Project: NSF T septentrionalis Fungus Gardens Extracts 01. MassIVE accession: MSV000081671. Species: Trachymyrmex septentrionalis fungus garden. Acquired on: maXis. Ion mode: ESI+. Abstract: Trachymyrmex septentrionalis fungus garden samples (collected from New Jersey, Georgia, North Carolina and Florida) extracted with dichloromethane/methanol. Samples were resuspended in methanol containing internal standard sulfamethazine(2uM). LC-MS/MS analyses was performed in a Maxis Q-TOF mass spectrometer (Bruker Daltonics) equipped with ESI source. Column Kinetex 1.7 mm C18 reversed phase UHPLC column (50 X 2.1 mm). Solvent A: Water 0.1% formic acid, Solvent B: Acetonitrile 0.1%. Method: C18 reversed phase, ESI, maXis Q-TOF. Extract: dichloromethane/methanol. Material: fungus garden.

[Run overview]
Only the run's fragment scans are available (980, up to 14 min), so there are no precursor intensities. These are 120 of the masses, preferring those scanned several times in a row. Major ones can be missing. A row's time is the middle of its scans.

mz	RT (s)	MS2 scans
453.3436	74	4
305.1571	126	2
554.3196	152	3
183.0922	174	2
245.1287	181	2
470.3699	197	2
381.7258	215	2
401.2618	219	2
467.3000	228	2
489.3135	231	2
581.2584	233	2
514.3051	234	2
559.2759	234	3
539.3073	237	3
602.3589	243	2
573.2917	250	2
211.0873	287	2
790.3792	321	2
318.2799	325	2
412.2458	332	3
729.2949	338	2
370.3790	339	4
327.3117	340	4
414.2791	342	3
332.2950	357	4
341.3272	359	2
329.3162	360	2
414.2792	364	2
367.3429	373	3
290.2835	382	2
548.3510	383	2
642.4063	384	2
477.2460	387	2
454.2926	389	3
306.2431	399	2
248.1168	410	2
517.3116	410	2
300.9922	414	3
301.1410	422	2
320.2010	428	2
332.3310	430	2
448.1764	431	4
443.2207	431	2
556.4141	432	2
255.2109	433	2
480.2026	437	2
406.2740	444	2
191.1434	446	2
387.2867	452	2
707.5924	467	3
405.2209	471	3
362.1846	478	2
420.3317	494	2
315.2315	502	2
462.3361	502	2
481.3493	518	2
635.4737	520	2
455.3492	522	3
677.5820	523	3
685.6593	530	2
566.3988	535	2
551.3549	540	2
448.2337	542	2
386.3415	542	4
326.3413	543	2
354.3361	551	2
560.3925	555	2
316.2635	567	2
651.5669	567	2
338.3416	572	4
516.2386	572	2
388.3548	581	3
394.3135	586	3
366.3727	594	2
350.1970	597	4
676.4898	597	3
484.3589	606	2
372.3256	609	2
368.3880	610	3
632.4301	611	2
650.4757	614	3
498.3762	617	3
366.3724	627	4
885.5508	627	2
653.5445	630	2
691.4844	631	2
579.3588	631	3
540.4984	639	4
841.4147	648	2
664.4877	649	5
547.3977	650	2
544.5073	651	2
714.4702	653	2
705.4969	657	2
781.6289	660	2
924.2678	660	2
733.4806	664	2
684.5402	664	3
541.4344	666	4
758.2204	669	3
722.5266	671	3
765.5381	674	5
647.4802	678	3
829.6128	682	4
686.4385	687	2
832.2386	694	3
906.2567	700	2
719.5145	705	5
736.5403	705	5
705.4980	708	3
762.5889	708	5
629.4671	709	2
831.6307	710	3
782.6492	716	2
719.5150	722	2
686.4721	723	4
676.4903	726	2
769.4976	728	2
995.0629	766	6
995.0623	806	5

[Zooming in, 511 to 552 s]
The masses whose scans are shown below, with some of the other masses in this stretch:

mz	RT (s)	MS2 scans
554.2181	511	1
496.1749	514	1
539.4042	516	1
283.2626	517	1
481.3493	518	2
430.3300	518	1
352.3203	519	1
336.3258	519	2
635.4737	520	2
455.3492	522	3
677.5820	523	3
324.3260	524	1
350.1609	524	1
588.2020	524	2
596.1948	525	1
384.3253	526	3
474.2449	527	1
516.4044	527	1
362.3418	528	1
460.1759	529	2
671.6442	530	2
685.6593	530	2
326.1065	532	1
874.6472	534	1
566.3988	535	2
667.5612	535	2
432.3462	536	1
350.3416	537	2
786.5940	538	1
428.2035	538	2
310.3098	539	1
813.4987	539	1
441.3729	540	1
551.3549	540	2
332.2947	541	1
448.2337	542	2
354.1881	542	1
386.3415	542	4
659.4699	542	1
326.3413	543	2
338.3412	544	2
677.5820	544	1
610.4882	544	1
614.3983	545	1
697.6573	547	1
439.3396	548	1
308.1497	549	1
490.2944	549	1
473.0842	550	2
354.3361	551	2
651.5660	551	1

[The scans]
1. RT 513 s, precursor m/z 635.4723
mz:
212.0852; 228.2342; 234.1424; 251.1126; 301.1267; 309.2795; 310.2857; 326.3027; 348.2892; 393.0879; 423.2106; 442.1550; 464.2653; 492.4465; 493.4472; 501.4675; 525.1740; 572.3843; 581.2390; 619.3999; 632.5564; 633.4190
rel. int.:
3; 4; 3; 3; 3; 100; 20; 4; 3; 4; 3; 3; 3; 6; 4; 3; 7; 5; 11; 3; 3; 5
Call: Tentative composition C34H67O10+. Confidence 0.57.
Chance of each structure for C34H66O10 [M+H]+:
29% CCCCCCCCC=CCCCCCCCC(=O)OCCOCCOCCOCCOCCOCCOCCOCCO
71% none of these
Fragment ions:
309.2795 C20H37O2+

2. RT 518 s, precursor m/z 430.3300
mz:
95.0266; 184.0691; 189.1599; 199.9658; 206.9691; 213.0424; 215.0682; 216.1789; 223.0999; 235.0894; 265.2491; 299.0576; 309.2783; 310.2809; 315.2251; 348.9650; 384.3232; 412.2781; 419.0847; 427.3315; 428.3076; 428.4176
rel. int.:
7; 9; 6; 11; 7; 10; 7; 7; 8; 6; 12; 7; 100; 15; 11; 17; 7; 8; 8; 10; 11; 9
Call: Tentative composition C27H44NO3+. This scan alone may not settle the call. Confidence 0.62.
Fragment ions:
309.2783 C20H37O2+

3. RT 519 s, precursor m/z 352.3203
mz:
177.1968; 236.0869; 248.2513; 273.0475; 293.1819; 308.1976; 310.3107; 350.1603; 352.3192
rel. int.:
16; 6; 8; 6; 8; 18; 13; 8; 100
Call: Tentative composition C22H42NO2+. This ion alone may not settle the call.

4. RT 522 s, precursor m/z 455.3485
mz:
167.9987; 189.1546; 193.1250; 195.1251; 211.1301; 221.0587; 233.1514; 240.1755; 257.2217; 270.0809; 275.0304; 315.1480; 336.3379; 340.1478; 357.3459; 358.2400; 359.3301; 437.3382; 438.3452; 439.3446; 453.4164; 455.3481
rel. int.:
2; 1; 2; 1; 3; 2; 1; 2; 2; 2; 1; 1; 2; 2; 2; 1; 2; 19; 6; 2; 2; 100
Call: Tentative formulas, best first: C25H47N2O5+, score 0.42. Neutral losses: H2O to 437.3382.

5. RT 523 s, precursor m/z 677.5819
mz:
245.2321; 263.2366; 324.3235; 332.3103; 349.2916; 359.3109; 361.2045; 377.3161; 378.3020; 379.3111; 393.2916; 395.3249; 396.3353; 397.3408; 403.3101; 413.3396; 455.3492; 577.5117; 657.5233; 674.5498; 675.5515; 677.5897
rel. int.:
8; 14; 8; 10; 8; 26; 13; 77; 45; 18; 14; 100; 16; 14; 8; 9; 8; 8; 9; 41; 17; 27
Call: Tentatively CCCCCC=CCC=CCCCCCCCCCC(=O)OC(CCCCCCCC)CCCCCCC(=O)NC(CCCN)C(=O)O or a related isomer (C41H76N2O5, [M+H]+). This scan alone may not settle the call. Confidence 0.51.
Chance of each structure for C41H76N2O5 [M+H]+:
22% CCCCCC=CCC=CCCCCCCCCCC(=O)OC(CCCCCCCC)CCCCCCC(=O)NC(CCCN)C(=O)O
3% CCCCCC=CCC=CCCCCCCCCCC(=O)OC(CCCCCCC)CCCCCCCC(=O)NC(CCCN)C(=O)O (in silico)
75% none of these
Fragment ions:
263.2366 C18H31O+
377.3161 C23H41N2O2+
395.3249 C23H43N2O3+
397.3408 C23H45N2O3+
455.3492 C25H47N2O5+
677.5897 precursor

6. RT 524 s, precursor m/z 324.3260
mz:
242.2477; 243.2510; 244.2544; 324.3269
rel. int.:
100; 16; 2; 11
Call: C21H42NO+; most likely C21H41NO as [M+H]+. No structure assigned. Confidence 0.96.
Chance of each structure for C21H41NO [M+H]+:
10% CCCCCCCCCCCCCCC(=O)NC1CCCCC1 (in silico)
90% none of these
Fragment ions:
242.2477 C15H32NO+ (C6H10 lost)
324.3269 precursor

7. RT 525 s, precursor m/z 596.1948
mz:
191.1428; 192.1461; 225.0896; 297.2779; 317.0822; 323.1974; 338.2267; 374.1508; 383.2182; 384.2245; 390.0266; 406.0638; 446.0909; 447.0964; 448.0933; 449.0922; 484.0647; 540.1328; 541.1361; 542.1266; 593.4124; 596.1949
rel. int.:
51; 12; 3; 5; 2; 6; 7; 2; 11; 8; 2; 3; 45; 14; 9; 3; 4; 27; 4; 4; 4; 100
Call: Neutral losses: C4H8 to 540.1328.

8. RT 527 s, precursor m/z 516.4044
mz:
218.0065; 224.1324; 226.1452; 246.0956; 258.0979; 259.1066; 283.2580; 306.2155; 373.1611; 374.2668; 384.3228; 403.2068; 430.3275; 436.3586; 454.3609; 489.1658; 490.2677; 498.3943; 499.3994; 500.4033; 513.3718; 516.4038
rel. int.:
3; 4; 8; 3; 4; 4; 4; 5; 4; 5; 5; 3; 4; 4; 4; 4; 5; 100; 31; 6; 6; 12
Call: C32H54NO4+; most likely C32H53NO4 as [M+H]+. No structure assigned. Confidence 0.80.
Fragment ions:
374.2668 C23H36NO3+
498.3943 C32H52NO3+ (H2O lost)
516.4038 precursor

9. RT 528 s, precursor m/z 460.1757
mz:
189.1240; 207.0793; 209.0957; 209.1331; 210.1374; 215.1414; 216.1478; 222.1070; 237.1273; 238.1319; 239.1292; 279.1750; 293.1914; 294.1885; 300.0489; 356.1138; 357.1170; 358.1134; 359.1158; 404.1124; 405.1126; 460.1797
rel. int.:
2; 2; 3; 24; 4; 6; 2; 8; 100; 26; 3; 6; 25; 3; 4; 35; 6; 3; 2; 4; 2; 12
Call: Tentative formulas, best first: C22H31NNaO6S+, score 0.15.

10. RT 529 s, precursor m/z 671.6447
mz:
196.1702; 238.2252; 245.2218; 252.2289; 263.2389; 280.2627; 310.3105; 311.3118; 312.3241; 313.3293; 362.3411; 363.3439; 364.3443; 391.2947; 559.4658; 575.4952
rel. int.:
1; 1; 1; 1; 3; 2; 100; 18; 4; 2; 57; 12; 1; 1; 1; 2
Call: Tentative composition C44H83N2O2+. This ion alone may not settle the call. Confidence 0.65.
Fragment ions:
310.3105 C20H40NO+
362.3411 C24H44NO+

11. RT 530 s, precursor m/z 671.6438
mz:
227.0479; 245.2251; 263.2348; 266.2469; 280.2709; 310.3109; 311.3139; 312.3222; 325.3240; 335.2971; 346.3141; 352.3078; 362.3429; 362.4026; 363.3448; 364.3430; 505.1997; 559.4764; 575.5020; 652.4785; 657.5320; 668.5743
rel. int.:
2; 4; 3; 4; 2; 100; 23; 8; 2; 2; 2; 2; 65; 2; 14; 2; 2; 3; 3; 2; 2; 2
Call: Tentative formulas, best first: C44H83N2O2+, score 0.46.

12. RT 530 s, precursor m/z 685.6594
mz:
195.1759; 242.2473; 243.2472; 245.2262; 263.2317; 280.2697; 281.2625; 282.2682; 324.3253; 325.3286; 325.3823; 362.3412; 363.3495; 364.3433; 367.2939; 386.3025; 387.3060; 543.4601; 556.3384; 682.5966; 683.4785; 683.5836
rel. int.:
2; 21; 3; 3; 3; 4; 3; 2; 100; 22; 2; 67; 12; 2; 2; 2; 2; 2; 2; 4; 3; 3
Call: Tentative formulas, best first: C45H85N2O2+, score 0.66. Assuming C45H85N2O2+: assigned product ions: 362.3412 C24H44NO+, 324.3253 C21H42NO+, 242.2473 C15H32NO+.

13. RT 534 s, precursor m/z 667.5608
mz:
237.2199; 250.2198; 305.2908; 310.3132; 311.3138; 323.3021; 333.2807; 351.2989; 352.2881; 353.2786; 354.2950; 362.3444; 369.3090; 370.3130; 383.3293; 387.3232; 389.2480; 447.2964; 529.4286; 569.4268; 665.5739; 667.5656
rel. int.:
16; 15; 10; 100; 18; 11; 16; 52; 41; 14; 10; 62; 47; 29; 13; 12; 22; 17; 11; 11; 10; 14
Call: Tentative composition C39H75N2O6+. This scan alone may not settle the call.

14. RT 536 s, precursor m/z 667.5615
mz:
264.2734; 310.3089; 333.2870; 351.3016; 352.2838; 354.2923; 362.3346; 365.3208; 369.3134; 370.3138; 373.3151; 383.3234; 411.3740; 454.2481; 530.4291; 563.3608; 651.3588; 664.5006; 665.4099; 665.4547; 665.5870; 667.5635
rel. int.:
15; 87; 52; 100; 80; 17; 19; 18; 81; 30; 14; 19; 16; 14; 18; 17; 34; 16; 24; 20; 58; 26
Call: Tentative composition C39H75N2O6+. This scan alone may not settle the call.

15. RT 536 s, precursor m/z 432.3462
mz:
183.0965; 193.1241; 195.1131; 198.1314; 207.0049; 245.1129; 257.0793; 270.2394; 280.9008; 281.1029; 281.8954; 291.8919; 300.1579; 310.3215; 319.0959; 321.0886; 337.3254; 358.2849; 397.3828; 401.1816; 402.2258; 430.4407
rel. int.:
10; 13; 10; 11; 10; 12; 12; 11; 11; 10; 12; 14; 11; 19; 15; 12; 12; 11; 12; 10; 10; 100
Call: Tentative composition C27H46NO3+. Much of the strong signal is not assigned to this ion.

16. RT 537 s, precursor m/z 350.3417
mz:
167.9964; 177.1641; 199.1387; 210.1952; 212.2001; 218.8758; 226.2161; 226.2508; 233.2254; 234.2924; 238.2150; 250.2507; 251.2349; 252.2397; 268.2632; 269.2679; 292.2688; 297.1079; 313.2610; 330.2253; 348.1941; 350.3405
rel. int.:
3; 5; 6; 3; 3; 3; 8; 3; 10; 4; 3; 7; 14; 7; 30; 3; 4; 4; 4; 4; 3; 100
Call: Tentative composition C23H44NO+.

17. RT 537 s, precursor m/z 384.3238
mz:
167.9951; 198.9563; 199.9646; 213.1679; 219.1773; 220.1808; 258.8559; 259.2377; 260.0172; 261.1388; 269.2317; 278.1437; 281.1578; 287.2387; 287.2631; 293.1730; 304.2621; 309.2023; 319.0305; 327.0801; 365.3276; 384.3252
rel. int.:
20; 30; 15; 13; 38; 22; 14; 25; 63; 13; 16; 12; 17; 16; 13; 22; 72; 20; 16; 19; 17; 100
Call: Tentative composition C26H42NO+. This scan alone may not settle the call. Much of the strong signal is not assigned to this ion.

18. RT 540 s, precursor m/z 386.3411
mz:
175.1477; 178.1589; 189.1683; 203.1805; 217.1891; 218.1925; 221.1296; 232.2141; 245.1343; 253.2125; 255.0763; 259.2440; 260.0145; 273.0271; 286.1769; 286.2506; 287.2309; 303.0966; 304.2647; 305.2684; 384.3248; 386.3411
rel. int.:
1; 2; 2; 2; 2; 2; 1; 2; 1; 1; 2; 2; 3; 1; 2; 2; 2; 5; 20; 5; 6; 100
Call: Tentative composition C26H44NO+.

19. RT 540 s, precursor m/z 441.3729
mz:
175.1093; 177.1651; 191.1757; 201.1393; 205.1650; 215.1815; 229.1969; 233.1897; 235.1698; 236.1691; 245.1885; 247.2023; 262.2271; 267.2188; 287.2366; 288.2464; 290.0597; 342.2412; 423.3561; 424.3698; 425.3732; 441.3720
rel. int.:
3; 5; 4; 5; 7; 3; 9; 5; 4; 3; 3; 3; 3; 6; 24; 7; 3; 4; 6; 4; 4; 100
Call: Tentative composition C30H49O2+.

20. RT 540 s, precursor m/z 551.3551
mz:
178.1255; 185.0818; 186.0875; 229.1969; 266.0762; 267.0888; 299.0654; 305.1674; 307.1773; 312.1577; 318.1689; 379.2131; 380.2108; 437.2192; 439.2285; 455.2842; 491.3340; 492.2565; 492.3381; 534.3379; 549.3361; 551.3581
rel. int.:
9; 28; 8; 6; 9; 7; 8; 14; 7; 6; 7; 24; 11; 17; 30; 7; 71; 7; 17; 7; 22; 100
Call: Tentative composition C29H52NaO8+. This scan alone may not settle the call.

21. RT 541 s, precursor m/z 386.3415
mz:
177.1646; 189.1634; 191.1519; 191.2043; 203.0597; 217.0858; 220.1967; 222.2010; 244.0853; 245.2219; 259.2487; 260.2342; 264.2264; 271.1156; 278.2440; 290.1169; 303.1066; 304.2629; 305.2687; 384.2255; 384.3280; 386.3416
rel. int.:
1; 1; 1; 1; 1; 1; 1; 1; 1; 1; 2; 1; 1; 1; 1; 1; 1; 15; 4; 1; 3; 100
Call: Tentative composition C26H44NO+. Confidence 0.81.
Fragment ions:
177.1646 C13H21+
189.1634 C14H21+
304.2629 C20H34NO+ (C6H10 lost)
386.3416 precursor

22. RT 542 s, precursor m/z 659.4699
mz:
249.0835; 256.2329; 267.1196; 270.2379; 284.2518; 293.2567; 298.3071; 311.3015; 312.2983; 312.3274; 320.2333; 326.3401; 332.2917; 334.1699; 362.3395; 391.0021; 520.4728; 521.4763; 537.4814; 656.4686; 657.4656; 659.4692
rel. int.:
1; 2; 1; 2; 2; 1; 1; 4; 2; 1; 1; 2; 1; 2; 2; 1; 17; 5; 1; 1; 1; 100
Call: The ion is C34H68NaO10+. This ion alone may not settle the call.

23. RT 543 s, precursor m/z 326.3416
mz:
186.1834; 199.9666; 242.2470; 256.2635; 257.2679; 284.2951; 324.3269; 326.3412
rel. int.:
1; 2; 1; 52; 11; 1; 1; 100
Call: C21H44NO+; most likely C21H43NO as [M+H]+. No structure assigned. Confidence 0.99.
Chance of each structure for C21H43NO [M+H]+:
16% amylamine-C16:0, CCCCCCCCCCCCCCCC(=O)NCCCCC
10% N-(3-methylbutyl)hexadecanamide, CCCCCCCCCCCCCCCC(=O)NCCC(C)C
6% CCCCCCCCCCCCCCCC(=O)NCC(C)CC (in silico)
68% none of these
Fragment ions:
256.2635 C16H34NO+ (C5H10 lost)
326.3412 precursor

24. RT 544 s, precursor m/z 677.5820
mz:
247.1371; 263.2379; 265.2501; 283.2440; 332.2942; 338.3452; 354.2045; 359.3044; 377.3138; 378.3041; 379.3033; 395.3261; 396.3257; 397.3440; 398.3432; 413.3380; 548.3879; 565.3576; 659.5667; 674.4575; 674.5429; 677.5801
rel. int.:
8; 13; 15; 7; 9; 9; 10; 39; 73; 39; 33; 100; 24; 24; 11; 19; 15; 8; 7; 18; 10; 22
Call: Tentatively CCCCCC=CCC=CCCCCCCCCCC(=O)OC(CCCCCCCC)CCCCCCC(=O)NC(CCCN)C(=O)O or a related isomer (C41H76N2O5, [M+H]+). This scan alone may not settle the call. Confidence 0.51.
Chance of each structure for C41H76N2O5 [M+H]+:
22% CCCCCC=CCC=CCCCCCCCCCC(=O)OC(CCCCCCCC)CCCCCCC(=O)NC(CCCN)C(=O)O
3% CCCCCC=CCC=CCCCCCCCCCC(=O)OC(CCCCCCC)CCCCCCCC(=O)NC(CCCN)C(=O)O (in silico)
75% none of these
Fragment ions:
263.2379 C18H31O+
332.2942 C22H38NO+
359.3044 C23H39N2O+
395.3261 C23H43N2O3+
397.3440 C23H45N2O3+
413.3380 C23H45N2O4+
677.5801 precursor

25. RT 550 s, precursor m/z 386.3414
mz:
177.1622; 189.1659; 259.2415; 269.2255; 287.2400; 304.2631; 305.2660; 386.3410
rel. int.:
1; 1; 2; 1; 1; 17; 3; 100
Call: C26H44NO+; most likely C26H43NO as [M+H]+. No structure assigned. Confidence 0.94.
Chance of each structure for C26H43NO [M+H]+:
5% CC1CCC2C(CCC3C2CCC2(C)C(C(=O)NC4CCCCC4)CCC32)C1
5% CCC1(C)CC=C2C(CCC3C(C)(C(=O)NC4CCCCC4)CCCC23C)C1 (in silico)
3% C=C1CCC2C(CC)(CCC3C(C)(C(=O)NC4CCCCC4)CCCC23C)C1
87% none of these
Fragment ions:
259.2415 C19H31+
269.2255 C20H29+
304.2631 C20H34NO+ (C6H10 lost)
386.3410 precursor

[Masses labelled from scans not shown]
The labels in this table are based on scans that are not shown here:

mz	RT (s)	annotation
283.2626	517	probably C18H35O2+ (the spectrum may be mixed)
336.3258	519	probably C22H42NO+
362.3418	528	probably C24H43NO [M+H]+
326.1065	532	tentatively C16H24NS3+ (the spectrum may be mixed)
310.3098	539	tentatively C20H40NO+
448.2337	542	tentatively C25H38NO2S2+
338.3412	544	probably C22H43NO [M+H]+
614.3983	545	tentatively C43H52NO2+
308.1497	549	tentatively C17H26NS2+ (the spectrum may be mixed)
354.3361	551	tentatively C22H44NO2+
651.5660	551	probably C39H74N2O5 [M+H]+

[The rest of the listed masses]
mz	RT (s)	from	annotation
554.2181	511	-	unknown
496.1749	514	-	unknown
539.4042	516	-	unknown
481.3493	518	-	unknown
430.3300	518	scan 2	tentatively C27H44NO3+
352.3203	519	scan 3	tentatively C22H42NO2+
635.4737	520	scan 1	tentatively C34H67O10+
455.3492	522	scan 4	unknown
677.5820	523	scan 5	tentatively CCCCCC=CCC=CCCCCCCCCCC(=O)OC(CCCCCCCC)CCCCCCC(=O)NC(CCCN)C(=O)O or an isomer, C41H76N2O5 [M+H]+
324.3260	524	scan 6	probably C21H41NO [M+H]+
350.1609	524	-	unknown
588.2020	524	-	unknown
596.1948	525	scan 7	unknown
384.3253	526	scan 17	tentatively C26H42NO+ (the spectrum may be mixed)
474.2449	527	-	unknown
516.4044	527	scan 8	probably C32H53NO4 [M+H]+
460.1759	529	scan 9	unknown
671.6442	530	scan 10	tentatively C44H83N2O2+
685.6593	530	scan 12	unknown
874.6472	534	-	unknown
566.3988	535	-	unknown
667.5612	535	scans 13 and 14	tentatively C39H75N2O6+
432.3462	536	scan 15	tentatively C27H46NO3+ (the spectrum may be mixed)
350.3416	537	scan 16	tentatively C23H44NO+
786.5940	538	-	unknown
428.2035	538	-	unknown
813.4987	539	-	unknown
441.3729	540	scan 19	tentatively C30H49O2+
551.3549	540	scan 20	tentatively C29H52NaO8+
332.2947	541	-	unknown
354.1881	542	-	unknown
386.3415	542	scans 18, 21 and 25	probably C26H43NO [M+H]+
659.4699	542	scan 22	probably C34H68NaO10+
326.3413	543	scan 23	probably C21H43NO [M+H]+
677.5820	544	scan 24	tentatively CCCCCC=CCC=CCCCCCCCCCC(=O)OC(CCCCCCCC)CCCCCCC(=O)NC(CCCN)C(=O)O or an isomer, C41H76N2O5 [M+H]+
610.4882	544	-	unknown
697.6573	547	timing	probably [2M+Na]+ of the molecule that gives 338.3412 (C22H43NO)
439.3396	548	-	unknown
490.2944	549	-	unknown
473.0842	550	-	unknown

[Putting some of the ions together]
- At 544 s, 2 masses probably come from one molecule, C22H43NO: 338.3412 [M+H]+ and 697.6573 [2M+Na]+.